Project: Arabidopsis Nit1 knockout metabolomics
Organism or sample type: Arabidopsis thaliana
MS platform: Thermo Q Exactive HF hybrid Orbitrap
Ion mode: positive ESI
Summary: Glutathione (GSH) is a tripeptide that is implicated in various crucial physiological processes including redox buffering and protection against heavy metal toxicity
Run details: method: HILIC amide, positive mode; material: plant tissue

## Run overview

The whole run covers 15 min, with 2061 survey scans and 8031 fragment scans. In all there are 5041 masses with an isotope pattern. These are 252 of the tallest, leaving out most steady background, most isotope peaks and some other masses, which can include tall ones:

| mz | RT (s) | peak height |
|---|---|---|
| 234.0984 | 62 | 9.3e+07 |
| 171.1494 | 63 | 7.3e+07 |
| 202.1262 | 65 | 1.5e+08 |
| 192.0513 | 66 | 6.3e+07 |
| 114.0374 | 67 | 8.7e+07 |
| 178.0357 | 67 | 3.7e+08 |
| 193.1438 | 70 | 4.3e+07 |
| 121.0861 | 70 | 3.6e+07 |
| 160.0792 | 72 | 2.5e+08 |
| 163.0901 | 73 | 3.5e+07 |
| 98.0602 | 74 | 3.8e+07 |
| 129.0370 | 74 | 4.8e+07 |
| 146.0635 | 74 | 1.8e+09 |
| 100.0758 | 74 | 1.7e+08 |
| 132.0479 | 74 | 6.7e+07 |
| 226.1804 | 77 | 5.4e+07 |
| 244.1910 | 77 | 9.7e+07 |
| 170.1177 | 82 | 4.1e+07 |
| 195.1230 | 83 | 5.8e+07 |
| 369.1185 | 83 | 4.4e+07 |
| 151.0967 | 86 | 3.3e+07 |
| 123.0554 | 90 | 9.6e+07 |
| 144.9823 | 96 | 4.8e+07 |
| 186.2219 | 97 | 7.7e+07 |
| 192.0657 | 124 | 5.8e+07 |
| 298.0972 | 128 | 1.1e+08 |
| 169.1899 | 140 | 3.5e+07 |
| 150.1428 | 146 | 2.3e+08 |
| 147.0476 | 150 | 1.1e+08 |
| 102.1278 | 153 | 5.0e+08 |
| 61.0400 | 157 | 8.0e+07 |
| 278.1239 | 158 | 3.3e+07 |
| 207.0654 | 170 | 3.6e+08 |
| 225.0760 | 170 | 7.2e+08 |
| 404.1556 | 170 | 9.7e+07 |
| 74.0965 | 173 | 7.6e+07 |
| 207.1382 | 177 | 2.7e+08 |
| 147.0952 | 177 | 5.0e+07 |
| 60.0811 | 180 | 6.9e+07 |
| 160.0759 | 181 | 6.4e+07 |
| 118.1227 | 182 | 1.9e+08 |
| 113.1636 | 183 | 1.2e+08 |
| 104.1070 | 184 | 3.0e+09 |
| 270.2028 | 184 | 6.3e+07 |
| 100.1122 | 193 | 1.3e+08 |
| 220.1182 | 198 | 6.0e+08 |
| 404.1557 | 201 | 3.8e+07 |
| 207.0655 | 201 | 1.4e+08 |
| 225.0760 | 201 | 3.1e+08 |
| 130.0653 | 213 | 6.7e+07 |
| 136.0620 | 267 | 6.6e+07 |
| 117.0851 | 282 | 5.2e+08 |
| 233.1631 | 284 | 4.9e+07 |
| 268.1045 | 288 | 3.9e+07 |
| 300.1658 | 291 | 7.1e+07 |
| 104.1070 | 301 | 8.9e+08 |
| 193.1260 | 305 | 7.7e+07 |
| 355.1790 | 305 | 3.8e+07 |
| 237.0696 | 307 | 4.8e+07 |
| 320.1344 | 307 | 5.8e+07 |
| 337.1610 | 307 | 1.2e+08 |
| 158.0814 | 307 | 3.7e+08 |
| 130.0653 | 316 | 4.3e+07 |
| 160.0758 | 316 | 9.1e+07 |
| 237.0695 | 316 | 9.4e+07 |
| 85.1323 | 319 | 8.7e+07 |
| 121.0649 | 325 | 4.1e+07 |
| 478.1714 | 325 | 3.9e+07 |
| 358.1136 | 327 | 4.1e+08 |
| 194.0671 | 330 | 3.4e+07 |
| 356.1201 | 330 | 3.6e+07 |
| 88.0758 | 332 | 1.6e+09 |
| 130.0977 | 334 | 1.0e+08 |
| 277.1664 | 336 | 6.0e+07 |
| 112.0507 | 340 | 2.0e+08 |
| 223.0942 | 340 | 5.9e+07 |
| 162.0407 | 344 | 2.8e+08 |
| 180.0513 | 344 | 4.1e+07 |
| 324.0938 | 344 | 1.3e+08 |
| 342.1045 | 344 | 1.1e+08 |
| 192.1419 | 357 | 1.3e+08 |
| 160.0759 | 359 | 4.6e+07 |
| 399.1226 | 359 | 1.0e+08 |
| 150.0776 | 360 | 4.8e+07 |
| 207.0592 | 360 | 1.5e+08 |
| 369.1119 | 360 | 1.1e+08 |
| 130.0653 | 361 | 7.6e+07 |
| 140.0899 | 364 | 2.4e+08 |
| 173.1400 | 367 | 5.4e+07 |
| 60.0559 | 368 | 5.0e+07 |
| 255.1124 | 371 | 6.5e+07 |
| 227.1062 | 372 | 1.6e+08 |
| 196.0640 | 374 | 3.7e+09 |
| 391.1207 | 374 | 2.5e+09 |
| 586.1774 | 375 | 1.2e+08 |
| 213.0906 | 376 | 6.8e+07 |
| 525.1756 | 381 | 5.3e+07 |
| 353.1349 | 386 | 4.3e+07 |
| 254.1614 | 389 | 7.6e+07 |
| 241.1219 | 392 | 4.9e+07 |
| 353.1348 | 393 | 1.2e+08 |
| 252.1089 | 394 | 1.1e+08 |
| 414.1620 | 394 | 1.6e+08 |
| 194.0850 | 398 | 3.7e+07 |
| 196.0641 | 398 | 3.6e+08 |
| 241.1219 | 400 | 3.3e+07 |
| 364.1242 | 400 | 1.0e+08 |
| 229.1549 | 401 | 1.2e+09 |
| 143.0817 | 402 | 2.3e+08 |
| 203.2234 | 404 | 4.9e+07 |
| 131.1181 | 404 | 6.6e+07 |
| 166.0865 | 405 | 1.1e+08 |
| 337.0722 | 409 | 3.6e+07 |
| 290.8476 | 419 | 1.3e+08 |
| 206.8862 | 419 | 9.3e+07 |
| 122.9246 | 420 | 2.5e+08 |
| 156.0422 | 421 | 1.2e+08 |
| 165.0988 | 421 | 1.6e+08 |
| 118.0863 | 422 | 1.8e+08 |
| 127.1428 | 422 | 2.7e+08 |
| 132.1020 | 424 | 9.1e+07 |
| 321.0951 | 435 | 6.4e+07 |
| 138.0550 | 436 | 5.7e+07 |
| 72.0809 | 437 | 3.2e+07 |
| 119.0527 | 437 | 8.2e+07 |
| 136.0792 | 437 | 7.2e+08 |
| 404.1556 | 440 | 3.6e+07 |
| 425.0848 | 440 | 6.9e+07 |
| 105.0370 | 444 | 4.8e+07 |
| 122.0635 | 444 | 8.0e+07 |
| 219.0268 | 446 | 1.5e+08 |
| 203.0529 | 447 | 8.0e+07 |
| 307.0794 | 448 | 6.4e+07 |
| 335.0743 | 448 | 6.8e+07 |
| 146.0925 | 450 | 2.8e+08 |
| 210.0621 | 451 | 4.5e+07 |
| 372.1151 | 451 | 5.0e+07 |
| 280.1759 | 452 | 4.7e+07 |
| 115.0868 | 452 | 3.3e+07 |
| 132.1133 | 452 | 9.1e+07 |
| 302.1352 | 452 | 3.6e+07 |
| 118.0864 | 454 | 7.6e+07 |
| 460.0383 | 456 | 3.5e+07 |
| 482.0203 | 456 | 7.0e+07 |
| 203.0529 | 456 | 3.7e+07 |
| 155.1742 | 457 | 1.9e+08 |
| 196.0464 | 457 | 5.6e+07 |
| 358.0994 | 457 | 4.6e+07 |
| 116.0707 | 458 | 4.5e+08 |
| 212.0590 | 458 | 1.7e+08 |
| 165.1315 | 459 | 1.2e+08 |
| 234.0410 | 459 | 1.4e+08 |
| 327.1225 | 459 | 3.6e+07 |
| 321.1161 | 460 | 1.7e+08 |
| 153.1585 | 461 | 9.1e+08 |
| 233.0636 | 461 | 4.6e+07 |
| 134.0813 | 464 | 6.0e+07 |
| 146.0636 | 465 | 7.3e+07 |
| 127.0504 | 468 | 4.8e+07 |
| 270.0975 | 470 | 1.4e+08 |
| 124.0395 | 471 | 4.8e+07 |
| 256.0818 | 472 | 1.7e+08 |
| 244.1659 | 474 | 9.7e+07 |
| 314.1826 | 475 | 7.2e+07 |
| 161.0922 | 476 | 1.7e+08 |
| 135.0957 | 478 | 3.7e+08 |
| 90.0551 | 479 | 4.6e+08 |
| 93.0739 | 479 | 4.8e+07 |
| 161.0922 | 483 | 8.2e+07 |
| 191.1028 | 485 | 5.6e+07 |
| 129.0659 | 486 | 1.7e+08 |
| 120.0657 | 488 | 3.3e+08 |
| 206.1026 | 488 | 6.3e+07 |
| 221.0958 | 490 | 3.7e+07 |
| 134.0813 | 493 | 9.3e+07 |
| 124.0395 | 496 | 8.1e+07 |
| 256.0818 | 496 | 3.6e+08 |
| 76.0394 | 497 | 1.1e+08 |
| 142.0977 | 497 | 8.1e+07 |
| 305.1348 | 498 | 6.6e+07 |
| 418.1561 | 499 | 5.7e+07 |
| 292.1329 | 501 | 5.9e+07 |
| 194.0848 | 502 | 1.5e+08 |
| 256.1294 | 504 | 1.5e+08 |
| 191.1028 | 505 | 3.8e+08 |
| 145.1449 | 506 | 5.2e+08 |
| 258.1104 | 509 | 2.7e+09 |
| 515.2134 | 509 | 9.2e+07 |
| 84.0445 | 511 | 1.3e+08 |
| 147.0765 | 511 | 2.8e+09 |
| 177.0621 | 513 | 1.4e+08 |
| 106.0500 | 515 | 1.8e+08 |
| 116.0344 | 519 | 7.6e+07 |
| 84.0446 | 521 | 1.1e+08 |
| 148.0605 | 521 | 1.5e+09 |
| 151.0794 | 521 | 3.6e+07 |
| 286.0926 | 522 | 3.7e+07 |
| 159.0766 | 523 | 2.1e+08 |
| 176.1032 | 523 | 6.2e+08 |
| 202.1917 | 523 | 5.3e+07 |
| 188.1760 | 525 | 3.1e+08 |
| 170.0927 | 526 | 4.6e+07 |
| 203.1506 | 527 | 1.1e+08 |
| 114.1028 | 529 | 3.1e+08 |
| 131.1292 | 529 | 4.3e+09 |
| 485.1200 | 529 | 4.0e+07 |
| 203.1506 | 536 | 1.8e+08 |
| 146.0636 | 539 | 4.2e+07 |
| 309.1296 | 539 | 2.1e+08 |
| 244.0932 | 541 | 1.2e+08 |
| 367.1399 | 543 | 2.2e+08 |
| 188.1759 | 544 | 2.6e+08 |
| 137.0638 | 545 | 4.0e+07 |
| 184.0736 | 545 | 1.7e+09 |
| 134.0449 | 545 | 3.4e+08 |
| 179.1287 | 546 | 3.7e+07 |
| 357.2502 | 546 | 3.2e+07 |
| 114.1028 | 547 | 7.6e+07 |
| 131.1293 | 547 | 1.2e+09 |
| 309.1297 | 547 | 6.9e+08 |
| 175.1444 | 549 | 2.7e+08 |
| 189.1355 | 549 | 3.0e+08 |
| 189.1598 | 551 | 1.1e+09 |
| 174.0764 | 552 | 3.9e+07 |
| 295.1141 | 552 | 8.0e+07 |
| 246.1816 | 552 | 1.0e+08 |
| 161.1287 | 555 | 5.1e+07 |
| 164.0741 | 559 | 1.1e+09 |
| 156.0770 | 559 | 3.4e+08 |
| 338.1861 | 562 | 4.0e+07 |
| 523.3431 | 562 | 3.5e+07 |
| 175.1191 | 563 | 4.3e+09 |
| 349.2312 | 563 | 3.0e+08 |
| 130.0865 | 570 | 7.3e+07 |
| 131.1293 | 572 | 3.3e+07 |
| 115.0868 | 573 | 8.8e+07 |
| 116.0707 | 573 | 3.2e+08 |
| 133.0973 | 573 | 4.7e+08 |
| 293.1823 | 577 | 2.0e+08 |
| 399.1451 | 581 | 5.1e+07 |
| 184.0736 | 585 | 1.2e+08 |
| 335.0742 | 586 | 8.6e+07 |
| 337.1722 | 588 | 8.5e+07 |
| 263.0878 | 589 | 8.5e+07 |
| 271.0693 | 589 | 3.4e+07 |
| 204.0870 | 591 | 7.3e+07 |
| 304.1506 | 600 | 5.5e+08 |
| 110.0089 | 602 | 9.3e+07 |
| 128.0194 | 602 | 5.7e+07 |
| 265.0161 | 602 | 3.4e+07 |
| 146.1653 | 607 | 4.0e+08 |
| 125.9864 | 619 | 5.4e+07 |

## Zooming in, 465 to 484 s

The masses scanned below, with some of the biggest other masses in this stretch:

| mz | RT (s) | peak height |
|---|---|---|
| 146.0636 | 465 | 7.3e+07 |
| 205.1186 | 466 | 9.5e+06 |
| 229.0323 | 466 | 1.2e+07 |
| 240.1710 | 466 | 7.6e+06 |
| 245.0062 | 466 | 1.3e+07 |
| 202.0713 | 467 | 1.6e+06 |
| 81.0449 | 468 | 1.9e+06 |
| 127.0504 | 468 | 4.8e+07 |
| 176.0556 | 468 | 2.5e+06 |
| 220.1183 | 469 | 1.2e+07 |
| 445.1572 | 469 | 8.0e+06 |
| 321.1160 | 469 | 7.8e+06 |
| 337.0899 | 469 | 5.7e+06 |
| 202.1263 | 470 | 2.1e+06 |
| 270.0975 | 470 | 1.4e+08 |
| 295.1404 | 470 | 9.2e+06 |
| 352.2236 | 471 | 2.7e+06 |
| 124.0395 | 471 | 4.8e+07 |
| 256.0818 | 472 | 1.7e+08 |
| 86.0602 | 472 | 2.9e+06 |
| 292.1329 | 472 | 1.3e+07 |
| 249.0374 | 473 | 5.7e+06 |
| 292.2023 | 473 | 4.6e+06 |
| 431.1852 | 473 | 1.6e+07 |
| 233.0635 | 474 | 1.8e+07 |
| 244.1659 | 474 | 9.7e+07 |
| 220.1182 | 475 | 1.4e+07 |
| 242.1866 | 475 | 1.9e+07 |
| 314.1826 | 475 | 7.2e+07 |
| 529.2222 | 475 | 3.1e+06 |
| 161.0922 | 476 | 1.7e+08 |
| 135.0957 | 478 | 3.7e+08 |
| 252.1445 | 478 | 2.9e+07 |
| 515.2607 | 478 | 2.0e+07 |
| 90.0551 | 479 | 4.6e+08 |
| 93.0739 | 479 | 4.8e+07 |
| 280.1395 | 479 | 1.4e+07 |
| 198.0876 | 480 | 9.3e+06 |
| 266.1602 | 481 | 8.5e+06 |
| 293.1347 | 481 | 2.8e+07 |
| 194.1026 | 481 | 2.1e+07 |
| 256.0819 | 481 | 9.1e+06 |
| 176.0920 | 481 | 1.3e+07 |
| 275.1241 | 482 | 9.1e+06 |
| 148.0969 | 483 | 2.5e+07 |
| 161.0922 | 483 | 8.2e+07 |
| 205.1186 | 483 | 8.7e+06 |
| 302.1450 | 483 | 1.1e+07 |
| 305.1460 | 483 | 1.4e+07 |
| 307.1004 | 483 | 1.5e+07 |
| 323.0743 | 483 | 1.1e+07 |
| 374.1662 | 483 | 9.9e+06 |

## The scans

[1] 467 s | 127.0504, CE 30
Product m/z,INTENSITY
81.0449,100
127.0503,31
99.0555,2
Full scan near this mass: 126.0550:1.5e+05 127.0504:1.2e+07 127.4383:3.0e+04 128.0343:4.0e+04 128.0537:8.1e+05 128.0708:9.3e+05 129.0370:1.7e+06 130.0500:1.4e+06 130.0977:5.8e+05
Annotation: [M+H]+ of C5H6N2O2, probably 4-imidazoleacetic acid, O=C(O)Cc1cnc[nH]1. (p = 0.79).
Ranked candidates for C5H6N2O2 [M+H]+:
- 4-imidazoleacetic acid, O=C(O)Cc1cnc[nH]1: 0.79
- other: 0.21
Peaks:
- 81.0449 C4H5N2+ (CH2O2 lost)
- 127.0503 precursor

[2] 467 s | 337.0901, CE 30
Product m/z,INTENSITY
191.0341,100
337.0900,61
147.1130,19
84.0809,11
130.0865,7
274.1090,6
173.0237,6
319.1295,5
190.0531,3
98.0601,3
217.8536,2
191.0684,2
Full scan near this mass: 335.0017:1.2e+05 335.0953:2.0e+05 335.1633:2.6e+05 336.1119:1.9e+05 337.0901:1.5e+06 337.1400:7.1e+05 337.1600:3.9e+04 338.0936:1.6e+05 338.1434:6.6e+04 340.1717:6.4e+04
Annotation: Small ions: 147.1130 C6H15N2O2+, 130.0865 C6H12NO2+, 84.0809 C5H10N+. No formula scored well. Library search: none.

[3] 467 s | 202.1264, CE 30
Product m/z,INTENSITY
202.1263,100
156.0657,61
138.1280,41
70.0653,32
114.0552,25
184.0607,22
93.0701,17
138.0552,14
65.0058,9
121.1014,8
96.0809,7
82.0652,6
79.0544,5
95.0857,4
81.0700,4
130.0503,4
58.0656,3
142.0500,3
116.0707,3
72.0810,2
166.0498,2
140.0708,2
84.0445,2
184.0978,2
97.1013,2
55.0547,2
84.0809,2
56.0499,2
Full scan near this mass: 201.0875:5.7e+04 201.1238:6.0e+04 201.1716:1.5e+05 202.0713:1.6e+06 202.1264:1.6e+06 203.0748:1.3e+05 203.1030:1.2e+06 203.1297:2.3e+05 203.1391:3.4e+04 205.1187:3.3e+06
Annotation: Tentatively 9-methanesulfinylnonanenitrile, C[S+]([O-])CCCCCCCCC#N (C10H19NOS, [M+H]+). The spectrum may be mixed.

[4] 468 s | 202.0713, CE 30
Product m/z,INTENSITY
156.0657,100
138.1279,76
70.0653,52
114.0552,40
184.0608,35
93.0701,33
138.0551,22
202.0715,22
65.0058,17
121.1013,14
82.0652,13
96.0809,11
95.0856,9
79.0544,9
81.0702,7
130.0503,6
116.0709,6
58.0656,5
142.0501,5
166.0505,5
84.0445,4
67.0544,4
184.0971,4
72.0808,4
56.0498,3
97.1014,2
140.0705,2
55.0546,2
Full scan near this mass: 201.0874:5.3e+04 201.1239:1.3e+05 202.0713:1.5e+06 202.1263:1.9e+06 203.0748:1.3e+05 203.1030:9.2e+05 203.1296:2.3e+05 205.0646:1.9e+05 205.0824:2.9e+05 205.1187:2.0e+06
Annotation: Ion C8H12NO5+, likely [M+H]+ of C8H11NO5; structure open. (p = 0.95).
Ranked candidates for C8H11NO5 [M+H]+:
- 1-(2-carboxyacetyl)pyrrolidine-2-carboxylic acid, O=C(O)CC(=O)N1CCCC1C(=O)O: 0.39
- other: 0.61
Peaks:
- 58.0656 C3H8N+
- 70.0653 C4H8N+
- 79.0544 C6H7+
- 81.0702 C6H9+
- 82.0652 C5H8N+
- 84.0445 C4H6NO+
- 93.0701 C7H9+
- 95.0856 C7H11+
- 96.0809 C6H10N+
- 114.0552 C5H8NO2+ (C3H4O3 lost)
- 116.0709 C5H10NO2+ (C3H2O3 lost)
- 130.0503 C5H8NO3+ (C3H4O2 lost)
- 138.0551 C7H8NO2+ (CH2O2 + H2O lost)
- 142.0501 C6H8NO3+ (C2H4O2 lost)
- 156.0657 C7H10NO3+ (CH2O2 lost)
- 166.0505 C8H8NO3+ (2 H2O lost)
- 184.0608 C8H10NO4+ (H2O lost)
- 202.0715 precursor

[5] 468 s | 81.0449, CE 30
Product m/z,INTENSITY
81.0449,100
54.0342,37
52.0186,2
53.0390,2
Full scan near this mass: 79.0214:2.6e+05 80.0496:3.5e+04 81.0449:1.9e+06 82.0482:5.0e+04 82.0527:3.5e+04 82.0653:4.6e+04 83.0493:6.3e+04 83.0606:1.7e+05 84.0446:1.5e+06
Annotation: Elutes with scan 1, whose fragments include this mass, so it may be a piece formed before the scan. From this scan alone: Composition C4H5N2+; not identified further. May be an in-source fragment. (p = 1.00).
Peaks:
- 52.0186 C3H2N+ (CH3N lost)
- 54.0342 C3H4N+ (HCN lost)
- 81.0449 precursor

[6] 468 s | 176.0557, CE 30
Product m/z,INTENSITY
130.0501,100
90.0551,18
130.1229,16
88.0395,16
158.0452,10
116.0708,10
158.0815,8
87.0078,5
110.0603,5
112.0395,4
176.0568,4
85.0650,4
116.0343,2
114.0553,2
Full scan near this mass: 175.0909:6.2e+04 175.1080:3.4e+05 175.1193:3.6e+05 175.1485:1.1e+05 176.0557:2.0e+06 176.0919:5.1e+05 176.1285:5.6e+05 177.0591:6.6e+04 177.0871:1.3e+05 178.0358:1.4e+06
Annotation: Tentatively Alanine, N-(carboxyacetyl)-, CC(NC(=O)CC(=O)O)C(=O)O (C6H9NO5, [M+H]+). (p = 0.64).
Ranked candidates for C6H9NO5 [M+H]+:
- Alanine, N-(carboxyacetyl)-, CC(NC(=O)CC(=O)O)C(=O)O: 0.64
- 3-hydroxy-2-(2-oxopropanoylamino)propanoic acid, CC(=O)C(=O)NC(CO)C(=O)O: 0.05
- other: 0.31
Peaks:
- 87.0078 C3H3O3+ (C3H7NO2 lost)
- 88.0395 C3H6NO2+ (C3H4O3 lost)
- 90.0551 C3H8NO2+ (C3H2O3 lost)
- 112.0395 C5H6NO2+ (CH2O2 + H2O lost)
- 130.0501 C5H8NO3+ (CH2O2 lost)
- 158.0452 C6H8NO4+ (H2O lost)
- 176.0568 precursor

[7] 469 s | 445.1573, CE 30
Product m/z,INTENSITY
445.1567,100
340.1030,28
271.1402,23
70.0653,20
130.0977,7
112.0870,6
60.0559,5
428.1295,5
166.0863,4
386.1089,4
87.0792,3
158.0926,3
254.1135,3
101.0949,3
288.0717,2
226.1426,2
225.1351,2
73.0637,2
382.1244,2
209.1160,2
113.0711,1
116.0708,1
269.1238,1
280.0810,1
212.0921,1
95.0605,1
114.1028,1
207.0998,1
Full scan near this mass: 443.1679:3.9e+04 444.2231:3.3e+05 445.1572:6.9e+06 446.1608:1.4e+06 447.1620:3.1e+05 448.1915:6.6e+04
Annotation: Ion formula probably C17H25N4O10+. (p = 0.81).
Peaks:
- 70.0653 C4H8N+
- 112.0870 C5H10N3+
- 113.0711 C5H9N2O+
- 130.0977 C5H12N3O+
- 158.0926 C6H12N3O2+
- 166.0863 C9H12NO2+
- 225.1351 C10H17N4O2+
- 254.1135 C11H16N3O4+
- 271.1402 C11H19N4O4+
- 288.0717 C11H14NO8+
- 340.1030 C15H18NO8+
- 382.1244 C16H20N3O8+ (CH5NO2 lost)
- 386.1089 C16H20NO10+ (CH5N3 lost)
- 428.1295 C17H22N3O10+ (NH3 lost)
- 445.1567 precursor

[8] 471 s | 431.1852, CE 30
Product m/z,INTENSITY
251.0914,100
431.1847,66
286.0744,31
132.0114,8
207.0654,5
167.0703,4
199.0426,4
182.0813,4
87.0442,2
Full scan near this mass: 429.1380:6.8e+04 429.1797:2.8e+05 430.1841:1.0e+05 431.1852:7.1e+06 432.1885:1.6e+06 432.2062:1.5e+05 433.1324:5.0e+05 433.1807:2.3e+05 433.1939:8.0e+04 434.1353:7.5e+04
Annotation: Candidate ion formulas, none certain: C19H31N2O7S+, score 0.87. If right, neutral C19H30N2O7S, [M+H]+. If C19H31N2O7S+: fragment formulas: 286.0744 C12H16NO5S+, 251.0914 C13H15O5+, 207.0654 C11H11O4+, 199.0426 C9H11O3S+, 167.0703 C9H11O3+, 132.0114 C4H6NO2S+. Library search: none.

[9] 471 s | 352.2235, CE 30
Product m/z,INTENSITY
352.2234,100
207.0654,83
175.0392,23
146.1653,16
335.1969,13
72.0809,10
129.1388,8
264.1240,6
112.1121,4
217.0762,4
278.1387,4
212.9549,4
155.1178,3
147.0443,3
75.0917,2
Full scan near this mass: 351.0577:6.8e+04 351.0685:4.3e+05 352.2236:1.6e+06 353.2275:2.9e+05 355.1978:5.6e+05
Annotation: [M+H]+ of C18H29N3O4, probably COc1cc(C=CC(=O)NCCCCNCCCN)cc(OC)c1O. (p = 0.74).
Ranked candidates for C18H29N3O4 [M+H]+:
- COc1cc(C=CC(=O)NCCCCNCCCN)cc(OC)c1O: 0.74
- other: 0.26
Peaks:
- 72.0809 C4H10N+
- 112.1121 C7H14N+
- 129.1388 C7H17N2+ (*CCCCNCCCN)
- 146.1653 C7H20N3+ (*NCCCCNCCCN)
- 175.0392 C10H7O3+
- 207.0654 C11H11O4+ (*C(=O)C=Cc1cc(OC)c(O)c(OC)c1)
- 264.1240 C14H18NO4+ (*CCCNC(=O)C=Cc1cc(OC)c(O)c(OC)c1)
- 278.1387 C15H20NO4+ (*CCCCNC(=O)C=Cc1cc(OC)c(O)c(OC)c1)
- 335.1969 C18H27N2O4+ (NH3 lost)
- 352.2234 precursor

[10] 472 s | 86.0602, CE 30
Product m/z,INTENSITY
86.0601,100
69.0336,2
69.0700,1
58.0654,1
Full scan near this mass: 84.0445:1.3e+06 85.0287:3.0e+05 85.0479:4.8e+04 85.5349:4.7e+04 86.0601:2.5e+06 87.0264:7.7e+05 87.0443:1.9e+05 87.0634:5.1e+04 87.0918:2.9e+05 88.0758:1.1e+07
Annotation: Ion C4H8NO+, likely [M+H]+ of C4H7NO; structure open. (p = 0.89).
Ranked candidates:
- 2-Pyrrolidinone, OC1=NCCC1 as [M+H]+: 0.14
- gamma-Aminobutyric acid, NCCCC(=O)O as [M+H-H2O]+: 0.03
- other: 0.83
Peaks:
- 58.0654 C3H8N+ (CO lost)
- 69.0336 C4H5O+ (NH3 lost)
- 86.0601 precursor

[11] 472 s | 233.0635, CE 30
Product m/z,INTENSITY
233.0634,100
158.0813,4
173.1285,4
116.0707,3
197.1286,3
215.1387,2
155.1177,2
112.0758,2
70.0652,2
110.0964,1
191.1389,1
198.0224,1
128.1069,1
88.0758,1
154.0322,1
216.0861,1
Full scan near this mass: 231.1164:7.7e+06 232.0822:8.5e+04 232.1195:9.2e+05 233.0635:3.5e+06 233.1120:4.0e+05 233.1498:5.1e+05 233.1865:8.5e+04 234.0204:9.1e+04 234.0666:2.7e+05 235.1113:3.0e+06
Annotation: Small ions: 112.0758 C6H10NO+, 70.0652 C4H8N+. Possible markers: 70.0652 (proline immonium). No formula scored well. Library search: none.

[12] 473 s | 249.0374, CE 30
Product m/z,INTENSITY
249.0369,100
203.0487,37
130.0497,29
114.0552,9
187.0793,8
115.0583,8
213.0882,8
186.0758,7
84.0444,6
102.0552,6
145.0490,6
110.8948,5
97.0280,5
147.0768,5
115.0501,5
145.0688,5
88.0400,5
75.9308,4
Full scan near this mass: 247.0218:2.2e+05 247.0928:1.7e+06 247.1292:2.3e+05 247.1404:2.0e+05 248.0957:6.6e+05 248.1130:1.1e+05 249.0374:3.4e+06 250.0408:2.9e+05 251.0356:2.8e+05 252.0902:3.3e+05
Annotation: Composition C7H14KO7+; not identified further. Another ion of the same compound would help confirm this.

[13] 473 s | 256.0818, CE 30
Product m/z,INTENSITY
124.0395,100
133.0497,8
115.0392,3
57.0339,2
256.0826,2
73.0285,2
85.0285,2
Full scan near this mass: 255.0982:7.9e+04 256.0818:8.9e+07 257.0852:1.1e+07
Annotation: [M]+ of C11H14NO6, probably ribosylnicotinic acid, O=C([O-])c1ccc[n+](C2OC(CO)C(O)C2O)c1. (p = 0.83).
Ranked candidates for C11H13NO6 [M]+:
- ribosylnicotinic acid, O=C([O-])c1ccc[n+](C2OC(CO)C(O)C2O)c1: 0.83
- other: 0.17
Peaks:
- 124.0395 C6H6NO2+ (*[n+]1cccc(C(=O)[O-])c1)
- 133.0497 C5H9O4+ (*C1OC(CO)C(O)C1O)
- 256.0826 precursor

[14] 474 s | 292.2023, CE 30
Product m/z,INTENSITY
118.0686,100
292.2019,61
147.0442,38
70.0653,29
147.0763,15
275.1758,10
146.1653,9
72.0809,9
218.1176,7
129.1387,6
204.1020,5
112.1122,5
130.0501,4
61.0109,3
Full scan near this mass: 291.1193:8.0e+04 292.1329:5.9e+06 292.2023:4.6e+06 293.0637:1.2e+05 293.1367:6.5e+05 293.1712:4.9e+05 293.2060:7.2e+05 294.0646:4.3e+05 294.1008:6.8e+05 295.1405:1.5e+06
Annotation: Composition C16H26N3O2+; not identified further. The spectrum may be mixed.

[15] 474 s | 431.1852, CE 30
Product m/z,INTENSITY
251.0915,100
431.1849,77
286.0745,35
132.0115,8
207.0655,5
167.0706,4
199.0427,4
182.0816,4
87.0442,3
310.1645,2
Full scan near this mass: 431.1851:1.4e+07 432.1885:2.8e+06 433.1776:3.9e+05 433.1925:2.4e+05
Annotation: Candidate ion formulas, none certain: C19H31N2O7S+, score 0.86. If C19H31N2O7S+: assigned product ions: 286.0745 C12H16NO5S+, 251.0915 C13H15O5+, 207.0655 C11H11O4+, 199.0427 C9H11O3S+, 167.0706 C9H11O3+, 132.0115 C4H6NO2S+. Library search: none.

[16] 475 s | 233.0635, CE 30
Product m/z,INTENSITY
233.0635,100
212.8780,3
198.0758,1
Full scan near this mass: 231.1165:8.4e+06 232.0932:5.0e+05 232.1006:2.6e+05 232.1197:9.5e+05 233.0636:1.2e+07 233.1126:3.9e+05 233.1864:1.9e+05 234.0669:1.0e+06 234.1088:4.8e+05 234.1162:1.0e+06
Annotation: Composition C7H14NaO7+; not identified further. Another ion of the same compound would help confirm this.

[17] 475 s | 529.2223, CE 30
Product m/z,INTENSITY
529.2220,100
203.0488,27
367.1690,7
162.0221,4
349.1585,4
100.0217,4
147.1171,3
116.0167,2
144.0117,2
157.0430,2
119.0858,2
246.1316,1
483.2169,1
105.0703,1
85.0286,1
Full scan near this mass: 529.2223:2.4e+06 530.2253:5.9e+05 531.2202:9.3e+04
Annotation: Mass differences fit C6H10O5 to 367.1690, C6H12O6 to 349.1585. Candidate ion formulas, none certain: C24H37N2O9S+, score 0.86. If right, neutral C24H36N2O9S, [M+H]+. If C24H37N2O9S+: fragments: 367.1690 C18H27N2O4S+, 349.1585 C18H25N2O3S+, 246.1316 C15H20NS+, 162.0221 C5H8NO3S+, 157.0430 C6H9N2OS+, 147.1171 C11H15+, 144.0117 C5H6NO2S+, 119.0858 C9H11+, 116.0167 C4H6NOS+, 100.0217 C4H6NS+. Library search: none.

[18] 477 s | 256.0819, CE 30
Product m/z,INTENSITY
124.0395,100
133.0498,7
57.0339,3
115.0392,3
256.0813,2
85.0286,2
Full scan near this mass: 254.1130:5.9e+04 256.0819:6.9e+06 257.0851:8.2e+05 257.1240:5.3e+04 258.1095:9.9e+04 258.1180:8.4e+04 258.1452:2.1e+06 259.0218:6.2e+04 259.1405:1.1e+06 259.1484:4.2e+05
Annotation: [M]+ of C11H14NO6, probably ribosylnicotinic acid, O=C([O-])c1ccc[n+](C2OC(CO)C(O)C2O)c1. (p = 0.83). Likely class: Organooxygen compounds.
Ranked candidates for C11H13NO6 [M]+:
- ribosylnicotinic acid, O=C([O-])c1ccc[n+](C2OC(CO)C(O)C2O)c1: 0.83
- other: 0.17
Peaks:
- 124.0395 C6H6NO2+ (*[n+]1cccc(C(=O)[O-])c1)
- 133.0498 C5H9O4+ (*C1OC(CO)C(O)C1O)
- 256.0813 precursor

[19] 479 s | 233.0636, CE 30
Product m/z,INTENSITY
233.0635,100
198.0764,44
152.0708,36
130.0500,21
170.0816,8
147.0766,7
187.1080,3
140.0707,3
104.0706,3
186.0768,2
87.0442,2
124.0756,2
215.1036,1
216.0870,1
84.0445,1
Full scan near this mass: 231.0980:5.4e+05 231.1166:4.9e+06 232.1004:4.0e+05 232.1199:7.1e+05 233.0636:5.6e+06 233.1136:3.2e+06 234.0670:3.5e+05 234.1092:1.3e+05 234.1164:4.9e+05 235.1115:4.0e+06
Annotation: Ion formula probably C7H14NaO7+. Another ion of the same compound would help confirm this. Some main peaks are unassigned, so the spectrum may be mixed.

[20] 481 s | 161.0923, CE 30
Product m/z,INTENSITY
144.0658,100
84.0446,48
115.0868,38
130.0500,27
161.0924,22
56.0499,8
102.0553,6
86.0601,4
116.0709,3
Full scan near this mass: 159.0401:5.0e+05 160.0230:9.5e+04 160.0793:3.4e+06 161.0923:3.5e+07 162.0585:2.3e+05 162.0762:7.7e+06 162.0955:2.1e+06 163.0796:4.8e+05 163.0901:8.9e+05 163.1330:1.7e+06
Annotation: Tentatively N5-methylglutamine, CNC(=O)CCC(N)C(=O)O (C6H12N2O3, [M+H]+). (p = 0.69).
Ranked candidates for C6H12N2O3 [M+H]+:
- N5-methylglutamine, CNC(=O)CCC(N)C(=O)O: 0.69
- other: 0.31
Peaks:
- 56.0499 C3H6N+
- 84.0446 C4H6NO+ (C2H7NO2 lost)
- 86.0601 C4H8NO+ (C2H5NO2 lost)
- 102.0553 C4H8NO2+ (C2H5NO lost)
- 115.0868 C5H11N2O+ (CH2O2 lost)
- 130.0500 C5H8NO3+ (CH5N lost)
- 144.0658 C6H10NO3+ (NH3 lost)
- 161.0924 precursor

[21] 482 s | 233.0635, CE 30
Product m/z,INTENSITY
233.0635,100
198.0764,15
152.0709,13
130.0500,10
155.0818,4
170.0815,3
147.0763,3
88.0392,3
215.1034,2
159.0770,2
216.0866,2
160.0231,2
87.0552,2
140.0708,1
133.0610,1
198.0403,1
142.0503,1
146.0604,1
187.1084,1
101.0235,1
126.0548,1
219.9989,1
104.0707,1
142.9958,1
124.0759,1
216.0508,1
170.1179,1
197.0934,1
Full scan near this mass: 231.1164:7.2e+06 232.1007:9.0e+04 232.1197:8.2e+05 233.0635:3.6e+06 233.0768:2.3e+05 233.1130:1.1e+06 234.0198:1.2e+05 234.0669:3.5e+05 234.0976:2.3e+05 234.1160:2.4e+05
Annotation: Composition C7H14NaO7+; not identified further. Another ion of the same compound would help confirm this.

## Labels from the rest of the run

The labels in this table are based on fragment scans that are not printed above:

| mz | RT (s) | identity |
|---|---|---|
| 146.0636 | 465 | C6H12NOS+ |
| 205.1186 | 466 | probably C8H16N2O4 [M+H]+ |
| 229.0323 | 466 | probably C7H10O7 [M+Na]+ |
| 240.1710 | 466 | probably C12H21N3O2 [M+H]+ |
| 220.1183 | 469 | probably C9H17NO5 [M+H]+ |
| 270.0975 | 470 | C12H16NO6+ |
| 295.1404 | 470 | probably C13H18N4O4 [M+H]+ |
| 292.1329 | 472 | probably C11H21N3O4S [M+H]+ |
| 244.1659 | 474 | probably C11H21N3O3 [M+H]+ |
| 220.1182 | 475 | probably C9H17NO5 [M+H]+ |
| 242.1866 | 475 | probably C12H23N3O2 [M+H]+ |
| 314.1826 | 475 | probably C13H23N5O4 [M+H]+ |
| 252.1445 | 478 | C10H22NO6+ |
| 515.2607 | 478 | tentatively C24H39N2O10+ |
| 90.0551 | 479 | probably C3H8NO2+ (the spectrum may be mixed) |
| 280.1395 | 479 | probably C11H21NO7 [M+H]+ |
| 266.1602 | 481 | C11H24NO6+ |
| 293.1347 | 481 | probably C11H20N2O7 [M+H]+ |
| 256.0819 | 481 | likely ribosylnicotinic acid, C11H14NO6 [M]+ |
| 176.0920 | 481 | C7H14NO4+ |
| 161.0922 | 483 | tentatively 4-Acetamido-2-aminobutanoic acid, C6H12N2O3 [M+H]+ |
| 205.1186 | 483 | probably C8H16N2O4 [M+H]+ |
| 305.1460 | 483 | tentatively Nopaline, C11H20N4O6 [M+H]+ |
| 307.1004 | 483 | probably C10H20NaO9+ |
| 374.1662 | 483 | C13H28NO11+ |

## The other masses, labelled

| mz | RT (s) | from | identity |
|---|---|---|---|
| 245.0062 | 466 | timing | probably [M+K]+ of the molecule that gives 229.0323 (C7H10O7) |
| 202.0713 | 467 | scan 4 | probably C8H11NO5 [M+H]+ |
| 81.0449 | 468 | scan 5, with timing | C4H5N2+, probably an in-source fragment of the molecule that gives 127.0504 (likely 4-imidazoleacetic acid) |
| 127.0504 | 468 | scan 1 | likely 4-imidazoleacetic acid, C5H6N2O2 [M+H]+ |
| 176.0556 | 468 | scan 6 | tentatively Alanine, N-(carboxyacetyl)-, C6H9NO5 [M+H]+ |
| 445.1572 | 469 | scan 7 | tentatively C17H25N4O10+ |
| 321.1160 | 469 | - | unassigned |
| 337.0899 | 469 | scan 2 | unassigned |
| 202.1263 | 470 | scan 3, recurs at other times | tentatively 9-methanesulfinylnonanenitrile, C10H19NOS [M+H]+ (the spectrum may be mixed) (perhaps background, or a peak's tail) |
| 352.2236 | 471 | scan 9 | likely COc1cc(C=CC(=O)NCCCCNCCCN)cc(OC)c1O, C18H29N3O4 [M+H]+ |
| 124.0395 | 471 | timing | probably an in-source fragment of the molecule that gives 256.0818 (likely ribosylnicotinic acid) |
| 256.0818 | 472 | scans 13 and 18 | likely ribosylnicotinic acid, C11H14NO6 [M]+ |
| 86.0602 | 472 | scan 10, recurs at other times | probably C4H7NO [M+H]+ (perhaps background, or a peak's tail) |
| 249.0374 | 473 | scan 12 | probably C7H14KO7+ |
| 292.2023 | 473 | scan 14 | probably C16H26N3O2+ (the spectrum may be mixed) |
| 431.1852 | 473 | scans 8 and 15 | unassigned |
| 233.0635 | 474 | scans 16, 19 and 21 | probably C7H14NaO7+ |
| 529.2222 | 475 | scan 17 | unassigned |
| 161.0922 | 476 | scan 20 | tentatively N5-methylglutamine, C6H12N2O3 [M+H]+ |
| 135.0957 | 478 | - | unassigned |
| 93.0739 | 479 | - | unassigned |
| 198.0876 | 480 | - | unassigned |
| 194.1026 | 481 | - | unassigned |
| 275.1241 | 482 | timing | probably [M+H-H2O]+ of the molecule that gives 293.1347 (C11H20N2O7) |
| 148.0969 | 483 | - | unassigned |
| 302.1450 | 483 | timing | probably [M+NH4]+ of the molecule that gives 307.1004 (C10H20O9) |
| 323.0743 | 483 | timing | probably [M+K]+ of the molecule that gives 307.1004 (C10H20O9) |

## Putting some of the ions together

- At 466 s, 2 masses probably come from one molecule, C7H10O7: 229.0323 [M+Na]+ and 245.0062 [M+K]+.
- At 468 s, 2 masses probably come from one molecule, likely 4-imidazoleacetic acid (C5H6N2O2): 127.0504 [M+H]+ and 81.0449 fragment.
- At 472 s, 2 masses probably come from one molecule, likely ribosylnicotinic acid (C11H14NO6): 256.0818 [M]+ and 124.0395 fragment.
- At 481 s, 2 masses probably come from one molecule, C11H20N2O7: 293.1347 [M+H]+ and 275.1241 [M+H-H2O]+.
- At 483 s, 3 masses probably come from one molecule, C10H20O9: 307.1004 [M+Na]+, 302.1450 [M+NH4]+ and 323.0743 [M+K]+.